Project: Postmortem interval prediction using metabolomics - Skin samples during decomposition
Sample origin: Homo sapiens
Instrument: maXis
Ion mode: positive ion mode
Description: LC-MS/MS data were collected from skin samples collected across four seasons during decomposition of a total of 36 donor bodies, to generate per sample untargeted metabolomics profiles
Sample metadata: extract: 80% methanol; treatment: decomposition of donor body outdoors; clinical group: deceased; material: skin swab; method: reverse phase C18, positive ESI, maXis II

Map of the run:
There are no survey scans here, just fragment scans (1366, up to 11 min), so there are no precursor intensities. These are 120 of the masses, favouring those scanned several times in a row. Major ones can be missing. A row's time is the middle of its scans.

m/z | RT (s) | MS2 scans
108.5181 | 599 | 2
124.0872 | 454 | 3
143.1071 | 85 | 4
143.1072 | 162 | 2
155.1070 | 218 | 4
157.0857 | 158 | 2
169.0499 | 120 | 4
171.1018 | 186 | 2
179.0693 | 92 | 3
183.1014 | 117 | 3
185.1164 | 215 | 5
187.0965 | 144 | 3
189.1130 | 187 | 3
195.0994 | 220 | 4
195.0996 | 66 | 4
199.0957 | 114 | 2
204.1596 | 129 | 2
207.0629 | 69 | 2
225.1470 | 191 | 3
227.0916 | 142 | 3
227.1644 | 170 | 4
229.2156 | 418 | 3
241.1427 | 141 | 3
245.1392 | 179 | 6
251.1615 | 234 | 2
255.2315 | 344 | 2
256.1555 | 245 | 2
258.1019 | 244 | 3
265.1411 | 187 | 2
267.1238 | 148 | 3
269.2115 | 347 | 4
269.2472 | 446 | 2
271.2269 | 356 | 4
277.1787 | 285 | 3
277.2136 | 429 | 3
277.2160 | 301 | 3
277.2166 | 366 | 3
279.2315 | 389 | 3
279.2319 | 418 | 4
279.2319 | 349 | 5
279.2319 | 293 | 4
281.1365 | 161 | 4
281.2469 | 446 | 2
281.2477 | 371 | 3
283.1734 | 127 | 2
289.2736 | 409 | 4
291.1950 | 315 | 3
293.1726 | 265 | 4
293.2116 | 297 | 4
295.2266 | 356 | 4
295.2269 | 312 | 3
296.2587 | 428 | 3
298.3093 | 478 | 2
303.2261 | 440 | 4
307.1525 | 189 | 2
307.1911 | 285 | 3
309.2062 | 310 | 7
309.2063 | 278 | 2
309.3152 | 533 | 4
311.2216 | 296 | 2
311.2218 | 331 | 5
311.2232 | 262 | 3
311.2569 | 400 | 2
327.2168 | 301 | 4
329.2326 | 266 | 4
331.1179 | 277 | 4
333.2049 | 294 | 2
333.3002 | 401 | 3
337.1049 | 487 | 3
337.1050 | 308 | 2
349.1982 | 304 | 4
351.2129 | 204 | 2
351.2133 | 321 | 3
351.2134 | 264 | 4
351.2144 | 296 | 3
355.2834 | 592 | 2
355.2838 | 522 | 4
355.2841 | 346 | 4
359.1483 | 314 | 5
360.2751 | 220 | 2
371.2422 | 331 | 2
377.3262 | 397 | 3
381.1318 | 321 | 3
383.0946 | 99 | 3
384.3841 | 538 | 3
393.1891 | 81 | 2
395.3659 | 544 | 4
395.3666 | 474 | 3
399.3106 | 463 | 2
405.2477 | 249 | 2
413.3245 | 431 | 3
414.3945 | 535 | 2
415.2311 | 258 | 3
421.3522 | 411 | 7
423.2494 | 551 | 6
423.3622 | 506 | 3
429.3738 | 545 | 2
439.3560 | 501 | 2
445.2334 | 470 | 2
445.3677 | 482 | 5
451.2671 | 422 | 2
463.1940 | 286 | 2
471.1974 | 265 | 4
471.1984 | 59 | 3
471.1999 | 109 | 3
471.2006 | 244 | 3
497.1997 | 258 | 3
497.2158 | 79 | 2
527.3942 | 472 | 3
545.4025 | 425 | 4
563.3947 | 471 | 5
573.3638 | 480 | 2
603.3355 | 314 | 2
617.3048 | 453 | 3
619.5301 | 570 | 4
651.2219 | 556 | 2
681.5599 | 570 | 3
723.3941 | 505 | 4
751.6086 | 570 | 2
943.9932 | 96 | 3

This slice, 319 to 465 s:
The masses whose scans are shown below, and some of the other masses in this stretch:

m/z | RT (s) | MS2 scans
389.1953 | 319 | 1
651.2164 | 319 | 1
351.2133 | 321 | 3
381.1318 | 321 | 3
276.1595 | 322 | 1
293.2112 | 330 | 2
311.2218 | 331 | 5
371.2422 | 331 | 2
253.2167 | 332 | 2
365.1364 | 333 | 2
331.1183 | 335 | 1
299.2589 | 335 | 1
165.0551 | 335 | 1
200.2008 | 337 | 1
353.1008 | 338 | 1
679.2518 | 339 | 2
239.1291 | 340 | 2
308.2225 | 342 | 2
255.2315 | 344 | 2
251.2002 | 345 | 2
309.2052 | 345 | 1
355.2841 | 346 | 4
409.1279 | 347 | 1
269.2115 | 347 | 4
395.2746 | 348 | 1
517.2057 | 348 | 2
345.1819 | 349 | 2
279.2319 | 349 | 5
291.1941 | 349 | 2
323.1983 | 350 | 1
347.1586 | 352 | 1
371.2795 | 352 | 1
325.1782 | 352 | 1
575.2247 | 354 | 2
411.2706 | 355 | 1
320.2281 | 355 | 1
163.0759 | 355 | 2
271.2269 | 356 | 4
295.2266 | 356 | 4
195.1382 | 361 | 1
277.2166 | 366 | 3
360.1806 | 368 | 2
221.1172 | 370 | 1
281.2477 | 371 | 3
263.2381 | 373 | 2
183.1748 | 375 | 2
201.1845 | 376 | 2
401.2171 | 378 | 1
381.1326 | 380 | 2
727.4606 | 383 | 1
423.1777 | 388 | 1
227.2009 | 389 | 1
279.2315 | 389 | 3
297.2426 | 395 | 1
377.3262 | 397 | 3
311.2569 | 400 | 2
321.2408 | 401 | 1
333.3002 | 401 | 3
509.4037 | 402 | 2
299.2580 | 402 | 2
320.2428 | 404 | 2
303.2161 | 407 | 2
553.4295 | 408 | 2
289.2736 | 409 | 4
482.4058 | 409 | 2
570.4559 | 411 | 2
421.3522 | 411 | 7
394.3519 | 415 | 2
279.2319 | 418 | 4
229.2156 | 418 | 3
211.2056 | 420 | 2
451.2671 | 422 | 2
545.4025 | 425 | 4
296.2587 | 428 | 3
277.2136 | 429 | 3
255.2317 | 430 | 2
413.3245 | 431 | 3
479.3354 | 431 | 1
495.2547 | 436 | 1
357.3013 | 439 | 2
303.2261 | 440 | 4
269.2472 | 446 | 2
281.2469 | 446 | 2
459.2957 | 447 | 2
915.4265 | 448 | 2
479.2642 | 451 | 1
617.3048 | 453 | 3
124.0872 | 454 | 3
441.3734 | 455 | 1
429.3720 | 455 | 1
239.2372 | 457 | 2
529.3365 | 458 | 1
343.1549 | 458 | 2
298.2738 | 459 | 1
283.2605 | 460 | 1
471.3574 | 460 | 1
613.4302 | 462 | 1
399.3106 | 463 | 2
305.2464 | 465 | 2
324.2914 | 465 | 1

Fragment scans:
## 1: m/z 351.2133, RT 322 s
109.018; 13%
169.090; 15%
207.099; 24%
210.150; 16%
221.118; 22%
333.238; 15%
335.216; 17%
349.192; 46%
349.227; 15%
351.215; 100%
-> Ion formula probably C20H31O5+. A better scan would help confirm this. Some main peaks are unassigned, so the spectrum may be mixed.

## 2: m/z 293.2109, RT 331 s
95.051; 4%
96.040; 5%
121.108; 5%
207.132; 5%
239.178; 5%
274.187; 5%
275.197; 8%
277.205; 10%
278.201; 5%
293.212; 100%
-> Ion formula probably C18H29O3+. A better scan would help confirm this.

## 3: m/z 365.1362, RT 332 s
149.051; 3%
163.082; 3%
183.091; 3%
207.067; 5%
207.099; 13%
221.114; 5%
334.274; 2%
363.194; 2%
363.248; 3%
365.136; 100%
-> The ion is C20H22NaO5+. This ion alone may not settle the call.

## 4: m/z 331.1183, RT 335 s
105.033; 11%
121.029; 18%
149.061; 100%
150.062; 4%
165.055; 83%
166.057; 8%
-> Likely formula C18H18O6 ([M+H]+, ion C18H19O6+). A better scan would help confirm this.
Assigned peaks: 105.033 C7H5O+ | 121.029 C7H5O2+ | 149.061 C9H9O2+ | 165.055 C9H9O3+
Chance of each structure for C18H18O6 [M+H]+: O=C(OCCOCCOC(=O)c1ccc(O)cc1)c1ccccc1 (in silico) (0.07) | O=C(OCCOCCOC(=O)c1ccccc1O)c1ccccc1 (in silico) (0.04) | none of these (0.89)

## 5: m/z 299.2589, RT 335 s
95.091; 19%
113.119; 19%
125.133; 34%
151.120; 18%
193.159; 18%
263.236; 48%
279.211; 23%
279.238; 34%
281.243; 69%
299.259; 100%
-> The ion is C18H35O3+. A better scan would help confirm this. Some main peaks are unassigned, so the spectrum may be mixed.

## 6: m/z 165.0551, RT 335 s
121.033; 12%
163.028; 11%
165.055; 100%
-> Ion formula probably C9H9O3+. A better scan would help confirm this.

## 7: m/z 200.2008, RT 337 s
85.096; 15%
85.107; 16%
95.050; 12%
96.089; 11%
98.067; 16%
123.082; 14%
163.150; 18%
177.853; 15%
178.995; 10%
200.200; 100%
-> Ion formula probably C12H26NO+. A better scan would help confirm this. Some main peaks are unassigned, so the spectrum may be mixed.

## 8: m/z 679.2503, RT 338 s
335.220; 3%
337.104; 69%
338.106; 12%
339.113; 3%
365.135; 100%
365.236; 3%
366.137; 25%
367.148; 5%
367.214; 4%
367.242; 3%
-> Likely formula C19H20O5 ([2M+Na]+, ion C38H40NaO10+). This ion alone may not settle the call.
Assigned peaks: 367.214 C20H31O6+

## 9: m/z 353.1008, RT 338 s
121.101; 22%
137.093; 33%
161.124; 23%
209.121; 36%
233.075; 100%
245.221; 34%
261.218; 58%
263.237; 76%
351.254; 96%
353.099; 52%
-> Elutes with scan 4, and the two masses fit one molecule, C18H18O6, as [M+H]+ there and [M+Na]+ here. The ion is then C18H18NaO6+.

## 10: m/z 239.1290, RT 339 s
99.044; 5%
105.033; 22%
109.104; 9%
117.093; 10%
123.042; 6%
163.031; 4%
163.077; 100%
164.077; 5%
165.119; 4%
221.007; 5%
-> Likely formula C13H18O4 ([M+H]+, ion C13H19O4+). A better scan would help confirm this.
Assigned peaks: 99.044 C5H7O2+ | 105.033 C7H5O+ | 163.077 C10H11O2+ (C3H8O2 lost)
Chance of each structure for C13H18O4 [M+H]+: 1-(2-hydroxypropoxy)propan-2-yl benzoate, CC(O)COCC(C)OC(=O)c1ccccc1 (0.17) | 1-(1-hydroxypropan-2-yloxy)propan-2-yl benzoate, CC(CO)OCC(C)OC(=O)c1ccccc1 (0.08) | 2-(2-hydroxypropoxy)propyl benzoate, CC(O)COC(C)COC(=O)c1ccccc1 (0.08) | 3-(3-hydroxypropoxy)propyl benzoate, O=C(OCCCOCCCO)c1ccccc1 (0.05) | 2-(1-hydroxypropan-2-yloxy)propyl benzoate, CC(CO)OC(C)COC(=O)c1ccccc1 (0.04) | none of these (0.58)

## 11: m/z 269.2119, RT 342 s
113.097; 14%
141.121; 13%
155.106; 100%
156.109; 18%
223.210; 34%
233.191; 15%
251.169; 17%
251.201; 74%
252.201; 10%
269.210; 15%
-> Ion formula probably C16H29O3+.
Assigned peaks: 113.097 C7H13O+ | 155.106 C9H15O2+ | 233.191 C16H25O+ (2 H2O lost) | 251.201 C16H27O2+ (H2O lost) | 269.210 C16H29O3+ (precursor)
Chance of each structure for C16H28O3 [M+H]+: Pseudopyronine A, CCCCCCC1=C(O)CC(CCCCC)OC1=O (0.07) | 6-undecyloxane-2,3-dione, CCCCCCCCCCCC1CCC(=O)C(=O)O1 (0.03) | none of these (0.90)

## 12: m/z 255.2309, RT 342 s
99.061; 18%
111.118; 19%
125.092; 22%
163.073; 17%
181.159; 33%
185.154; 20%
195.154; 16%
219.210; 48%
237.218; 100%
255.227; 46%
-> The ion is C16H31O2+.

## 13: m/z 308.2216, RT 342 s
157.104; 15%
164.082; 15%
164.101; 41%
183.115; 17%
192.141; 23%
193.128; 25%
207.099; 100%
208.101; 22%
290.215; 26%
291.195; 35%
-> Ion formula probably C18H30NO3+. Some main peaks are unassigned, so the spectrum may be mixed.

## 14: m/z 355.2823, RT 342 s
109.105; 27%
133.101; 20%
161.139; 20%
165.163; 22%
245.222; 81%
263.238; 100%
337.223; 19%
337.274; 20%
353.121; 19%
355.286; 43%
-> Probably MG 18:2, C21H38O4, as [M+H]+. Some main peaks are unassigned, so the spectrum may be mixed.

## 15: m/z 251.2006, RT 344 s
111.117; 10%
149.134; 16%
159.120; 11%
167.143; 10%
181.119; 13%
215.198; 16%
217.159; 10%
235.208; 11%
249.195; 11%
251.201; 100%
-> Ion formula probably C16H27O2+. A better scan would help confirm this.

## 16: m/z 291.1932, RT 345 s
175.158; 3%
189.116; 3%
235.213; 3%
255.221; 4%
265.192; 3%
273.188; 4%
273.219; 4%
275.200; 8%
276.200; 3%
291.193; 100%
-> Ion formula probably C18H27O3+. A better scan would help confirm this.

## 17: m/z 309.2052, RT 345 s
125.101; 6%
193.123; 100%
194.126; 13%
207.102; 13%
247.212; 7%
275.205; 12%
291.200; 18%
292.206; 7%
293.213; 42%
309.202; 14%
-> Ion formula probably C18H29O4+.
Assigned peaks: 193.123 C12H17O2+ | 207.102 C12H15O3+

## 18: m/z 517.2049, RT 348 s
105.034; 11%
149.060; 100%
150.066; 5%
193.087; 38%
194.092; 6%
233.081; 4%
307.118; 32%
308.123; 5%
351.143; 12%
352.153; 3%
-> Ion formula probably C27H33O10+. A better scan would help confirm this.
Assigned peaks: 105.034 C7H5O+ | 149.060 C9H9O2+ | 193.087 C11H13O3+ | 307.118 C16H19O6+ | 351.143 C18H23O7+
Chance of each structure for C27H32O10 [M+H]+: O=C(CCCC(=O)OCCOCCOC(=O)c1ccccc1)OCCOCCOC(=O)c1ccccc1 (in silico) (0.12) | CC(C)(C(=O)OCCOCCOC(=O)c1ccccc1)C(=O)OCCOCCOC(=O)c1ccccc1 (in silico) (0.03) | none of these (0.85)

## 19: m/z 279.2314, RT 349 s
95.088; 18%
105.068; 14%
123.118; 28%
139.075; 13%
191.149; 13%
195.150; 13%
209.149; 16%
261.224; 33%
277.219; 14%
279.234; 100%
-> Ion formula probably C18H31O2+.

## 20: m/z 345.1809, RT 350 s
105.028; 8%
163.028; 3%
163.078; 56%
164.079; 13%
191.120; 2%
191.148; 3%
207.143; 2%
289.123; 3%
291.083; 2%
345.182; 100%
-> Ion formula probably C19H25N2O4+. A better scan would help confirm this.

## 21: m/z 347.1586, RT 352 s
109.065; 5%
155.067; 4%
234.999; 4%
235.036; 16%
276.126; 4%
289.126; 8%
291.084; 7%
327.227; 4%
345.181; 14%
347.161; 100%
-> Ion formula probably C14H29NaO6P+. This ion alone may not settle the call.

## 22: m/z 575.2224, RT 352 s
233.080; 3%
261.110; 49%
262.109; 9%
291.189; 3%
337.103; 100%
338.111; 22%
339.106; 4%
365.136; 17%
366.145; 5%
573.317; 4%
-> Ion formula probably C31H36NaO9+.
Assigned peaks: 337.103 C18H18NaO5+

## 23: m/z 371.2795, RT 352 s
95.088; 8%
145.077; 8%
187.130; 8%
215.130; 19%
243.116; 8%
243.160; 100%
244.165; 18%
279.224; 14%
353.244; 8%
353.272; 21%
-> A weak lead: MG 18:2;O, C21H38O5, [M+H]+. A better scan would help confirm this.
Assigned peaks: 215.130 C11H19O4+ | 243.160 C13H23O4+ | 353.272 C21H37O4+ (H2O lost)

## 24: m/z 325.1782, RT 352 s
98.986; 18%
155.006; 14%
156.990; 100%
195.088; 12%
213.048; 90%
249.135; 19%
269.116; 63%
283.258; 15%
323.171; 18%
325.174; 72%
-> Ion formula probably C14H30O6P+. A better scan would help confirm this.

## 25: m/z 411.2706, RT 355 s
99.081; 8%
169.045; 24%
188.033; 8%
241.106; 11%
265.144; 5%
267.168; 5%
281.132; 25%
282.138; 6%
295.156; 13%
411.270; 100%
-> Unassigned.

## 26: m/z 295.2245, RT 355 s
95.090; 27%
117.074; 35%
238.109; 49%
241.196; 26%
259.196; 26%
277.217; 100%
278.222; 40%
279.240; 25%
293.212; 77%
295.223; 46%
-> The ion is C18H31O3+. A better scan would help confirm this.

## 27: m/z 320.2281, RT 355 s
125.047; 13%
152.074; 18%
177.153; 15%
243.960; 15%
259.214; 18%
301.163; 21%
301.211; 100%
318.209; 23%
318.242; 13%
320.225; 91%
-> Ion formula probably C20H31O3+. What was isolated is the M+1 isotope of that ion.

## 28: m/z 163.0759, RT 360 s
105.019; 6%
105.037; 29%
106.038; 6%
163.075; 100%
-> The ion is C10H11O2+. A better scan would help confirm this.

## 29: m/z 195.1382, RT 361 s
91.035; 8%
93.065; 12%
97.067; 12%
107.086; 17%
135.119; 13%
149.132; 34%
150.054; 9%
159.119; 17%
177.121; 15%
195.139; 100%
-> Likely formula C12H18O2 ([M+H]+, ion C12H19O2+).

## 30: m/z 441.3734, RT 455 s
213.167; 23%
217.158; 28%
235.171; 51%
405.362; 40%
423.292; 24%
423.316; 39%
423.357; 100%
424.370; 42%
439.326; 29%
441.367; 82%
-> Unassigned.

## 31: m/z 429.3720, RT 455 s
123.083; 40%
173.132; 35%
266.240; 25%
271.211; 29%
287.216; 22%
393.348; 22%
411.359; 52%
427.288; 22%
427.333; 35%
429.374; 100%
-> Ion formula probably C29H49O2+. Some main peaks are unassigned, so the spectrum may be mixed.

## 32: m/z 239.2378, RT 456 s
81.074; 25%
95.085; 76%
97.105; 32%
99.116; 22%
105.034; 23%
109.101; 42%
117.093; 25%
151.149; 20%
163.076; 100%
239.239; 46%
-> The ion is C16H31O+. A better scan would help confirm this.

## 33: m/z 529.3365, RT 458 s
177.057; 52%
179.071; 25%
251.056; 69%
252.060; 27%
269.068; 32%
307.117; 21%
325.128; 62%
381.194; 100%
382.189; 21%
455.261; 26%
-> Ion formula probably C28H49O9+. Some main peaks are unassigned, so the spectrum may be mixed.

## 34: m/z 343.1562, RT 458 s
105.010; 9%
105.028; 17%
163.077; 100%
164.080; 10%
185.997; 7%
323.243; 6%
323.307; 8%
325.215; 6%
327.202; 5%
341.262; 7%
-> Tentatively Di(propylene glycol) dibenzoate, CC(COCC(C)OC(=O)c1ccccc1)OC(=O)c1ccccc1 (C20H22O5, [M+H]+). A better scan would help confirm this.
Assigned peaks: 163.077 C10H11O2+
Chance of each structure for C20H22O5 [M+H]+: Di(propylene glycol) dibenzoate, CC(COCC(C)OC(=O)c1ccccc1)OC(=O)c1ccccc1 (0.58) | 3-(3-benzoyloxypropoxy)propyl benzoate, O=C(OCCCOCCCOC(=O)c1ccccc1)c1ccccc1 (0.07) | 2-(2-benzoyloxypropoxy)propyl benzoate, CC(COC(=O)c1ccccc1)OCC(C)OC(=O)c1ccccc1 (0.06) | none of these (0.29)

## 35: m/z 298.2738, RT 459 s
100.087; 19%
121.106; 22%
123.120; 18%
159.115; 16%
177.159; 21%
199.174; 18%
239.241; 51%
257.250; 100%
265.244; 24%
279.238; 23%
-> Ion formula probably C18H36NO2+. Some main peaks are unassigned, so the spectrum may be mixed.

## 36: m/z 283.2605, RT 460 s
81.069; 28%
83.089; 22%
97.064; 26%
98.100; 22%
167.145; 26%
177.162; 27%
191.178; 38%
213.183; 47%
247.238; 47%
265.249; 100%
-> Ion formula probably C18H35O2+. Some main peaks are unassigned, so the spectrum may be mixed.

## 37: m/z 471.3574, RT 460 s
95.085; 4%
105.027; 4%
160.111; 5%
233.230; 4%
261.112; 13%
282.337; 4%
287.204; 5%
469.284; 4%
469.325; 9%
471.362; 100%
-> Ion formula probably C29H47N2O3+. This ion alone may not settle the call.

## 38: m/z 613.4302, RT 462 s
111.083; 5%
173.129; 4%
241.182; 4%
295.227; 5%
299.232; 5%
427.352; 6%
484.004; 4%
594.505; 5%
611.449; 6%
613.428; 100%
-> Ion formula probably C32H62NaO9+. This ion alone may not settle the call.

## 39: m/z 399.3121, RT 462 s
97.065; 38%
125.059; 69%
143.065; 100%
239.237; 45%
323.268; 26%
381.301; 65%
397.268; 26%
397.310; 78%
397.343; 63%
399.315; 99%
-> Ion formula probably C23H43O5+. A better scan would help confirm this. Some main peaks are unassigned, so the spectrum may be mixed.

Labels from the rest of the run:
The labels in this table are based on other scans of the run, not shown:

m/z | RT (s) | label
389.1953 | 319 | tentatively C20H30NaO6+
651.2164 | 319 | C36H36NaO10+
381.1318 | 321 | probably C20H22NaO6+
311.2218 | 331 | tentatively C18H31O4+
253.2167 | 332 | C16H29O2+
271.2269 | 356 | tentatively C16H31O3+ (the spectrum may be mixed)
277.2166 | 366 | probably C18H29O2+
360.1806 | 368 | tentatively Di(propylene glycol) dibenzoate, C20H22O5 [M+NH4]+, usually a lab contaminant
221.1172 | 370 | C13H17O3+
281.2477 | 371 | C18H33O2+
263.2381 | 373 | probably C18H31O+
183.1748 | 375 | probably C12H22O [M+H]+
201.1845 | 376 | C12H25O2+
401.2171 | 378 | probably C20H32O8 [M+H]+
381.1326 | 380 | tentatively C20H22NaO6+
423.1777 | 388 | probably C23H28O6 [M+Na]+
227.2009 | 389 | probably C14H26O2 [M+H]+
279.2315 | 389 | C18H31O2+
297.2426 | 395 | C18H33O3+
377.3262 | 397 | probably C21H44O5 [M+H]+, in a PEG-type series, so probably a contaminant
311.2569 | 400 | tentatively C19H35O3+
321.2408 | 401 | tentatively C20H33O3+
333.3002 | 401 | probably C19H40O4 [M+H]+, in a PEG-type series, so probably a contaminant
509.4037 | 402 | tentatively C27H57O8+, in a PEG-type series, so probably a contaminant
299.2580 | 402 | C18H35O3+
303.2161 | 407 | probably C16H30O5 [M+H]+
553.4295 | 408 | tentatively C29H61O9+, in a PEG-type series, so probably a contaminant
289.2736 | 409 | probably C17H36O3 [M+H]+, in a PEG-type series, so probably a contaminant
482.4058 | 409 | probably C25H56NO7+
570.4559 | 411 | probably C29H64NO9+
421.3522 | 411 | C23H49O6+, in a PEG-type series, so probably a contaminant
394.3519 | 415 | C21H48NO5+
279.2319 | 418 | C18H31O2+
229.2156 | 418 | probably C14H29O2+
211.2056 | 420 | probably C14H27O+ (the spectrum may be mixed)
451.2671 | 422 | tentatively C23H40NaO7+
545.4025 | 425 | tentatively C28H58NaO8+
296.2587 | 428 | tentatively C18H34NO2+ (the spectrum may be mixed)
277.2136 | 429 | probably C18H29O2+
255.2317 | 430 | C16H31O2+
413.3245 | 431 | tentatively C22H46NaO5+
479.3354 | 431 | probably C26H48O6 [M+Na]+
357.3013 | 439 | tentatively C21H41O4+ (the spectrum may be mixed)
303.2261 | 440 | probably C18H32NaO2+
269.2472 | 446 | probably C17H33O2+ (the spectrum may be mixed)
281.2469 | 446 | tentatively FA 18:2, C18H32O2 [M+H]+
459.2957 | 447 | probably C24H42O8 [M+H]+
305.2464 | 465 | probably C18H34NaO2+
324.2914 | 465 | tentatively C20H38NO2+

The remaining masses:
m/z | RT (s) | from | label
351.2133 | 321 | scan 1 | tentatively C20H31O5+ (the spectrum may be mixed)
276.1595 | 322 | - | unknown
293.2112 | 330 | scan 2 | tentatively C18H29O3+
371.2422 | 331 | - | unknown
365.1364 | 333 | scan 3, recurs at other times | probably C20H22NaO5+ (perhaps background, or a peak's tail)
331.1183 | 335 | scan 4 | probably C18H18O6 [M+H]+
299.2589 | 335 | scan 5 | probably C18H35O3+ (the spectrum may be mixed)
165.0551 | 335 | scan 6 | tentatively C9H9O3+
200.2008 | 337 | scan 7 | tentatively C12H26NO+ (the spectrum may be mixed)
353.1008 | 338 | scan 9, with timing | probably [M+Na]+ of the molecule that gives 331.1183 (C18H18O6)
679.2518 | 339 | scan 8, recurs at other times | probably C19H20O5 [2M+Na]+ (perhaps background, or a peak's tail)
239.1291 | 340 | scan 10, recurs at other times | probably C13H18O4 [M+H]+ (perhaps background, or a peak's tail)
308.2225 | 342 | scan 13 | tentatively C18H30NO3+ (the spectrum may be mixed)
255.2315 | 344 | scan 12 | probably C16H31O2+
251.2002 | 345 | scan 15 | tentatively C16H27O2+
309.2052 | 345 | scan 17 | tentatively C18H29O4+
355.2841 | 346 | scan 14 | likely MG 18:2, C21H38O4 [M+H]+ (the spectrum may be mixed)
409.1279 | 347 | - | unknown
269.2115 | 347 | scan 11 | tentatively C16H29O3+
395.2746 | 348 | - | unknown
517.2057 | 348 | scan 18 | tentatively C27H33O10+
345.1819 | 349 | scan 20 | tentatively C19H25N2O4+
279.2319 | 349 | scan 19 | tentatively C18H31O2+
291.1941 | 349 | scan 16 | tentatively C18H27O3+
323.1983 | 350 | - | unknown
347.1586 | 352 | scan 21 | tentatively C14H29NaO6P+
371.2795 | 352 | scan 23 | tentatively MG 18:2;O, C21H38O5 [M+H]+
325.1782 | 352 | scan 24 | tentatively C14H30O6P+
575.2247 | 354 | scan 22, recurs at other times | tentatively C31H36NaO9+ (perhaps background, or a peak's tail)
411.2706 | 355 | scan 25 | unknown
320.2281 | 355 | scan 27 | perhaps an isotope peak of C20H31O3+
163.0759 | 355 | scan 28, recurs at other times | probably C10H11O2+ (perhaps background, or a peak's tail)
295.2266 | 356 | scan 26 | probably C18H31O3+
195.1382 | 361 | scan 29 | probably C12H18O2 [M+H]+
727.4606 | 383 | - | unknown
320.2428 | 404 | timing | probably [M+NH4]+ of the molecule that gives 303.2161 (C16H30O5)
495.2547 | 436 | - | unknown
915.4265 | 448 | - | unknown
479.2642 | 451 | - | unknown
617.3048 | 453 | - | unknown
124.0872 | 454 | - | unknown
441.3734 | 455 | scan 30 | unknown
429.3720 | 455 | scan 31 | tentatively C29H49O2+ (the spectrum may be mixed)
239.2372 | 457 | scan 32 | probably C16H31O+
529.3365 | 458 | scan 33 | tentatively C28H49O9+ (the spectrum may be mixed)
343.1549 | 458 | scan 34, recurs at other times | tentatively Di(propylene glycol) dibenzoate, C20H22O5 [M+H]+, usually a lab contaminant (perhaps background, or a peak's tail)
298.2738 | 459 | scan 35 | tentatively C18H36NO2+ (the spectrum may be mixed)
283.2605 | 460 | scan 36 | tentatively C18H35O2+ (the spectrum may be mixed)
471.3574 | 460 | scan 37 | tentatively C29H47N2O3+
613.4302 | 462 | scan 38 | tentatively C32H62NaO9+
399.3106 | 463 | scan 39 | tentatively C23H43O5+ (the spectrum may be mixed)

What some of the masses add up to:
- At 335 s, 2 masses probably come from one molecule, C18H18O6: 331.1183 [M+H]+ and 353.1008 [M+Na]+.
- At 407 s, 2 masses probably come from one molecule, C16H30O5: 303.2161 [M+H]+ and 320.2428 [M+NH4]+.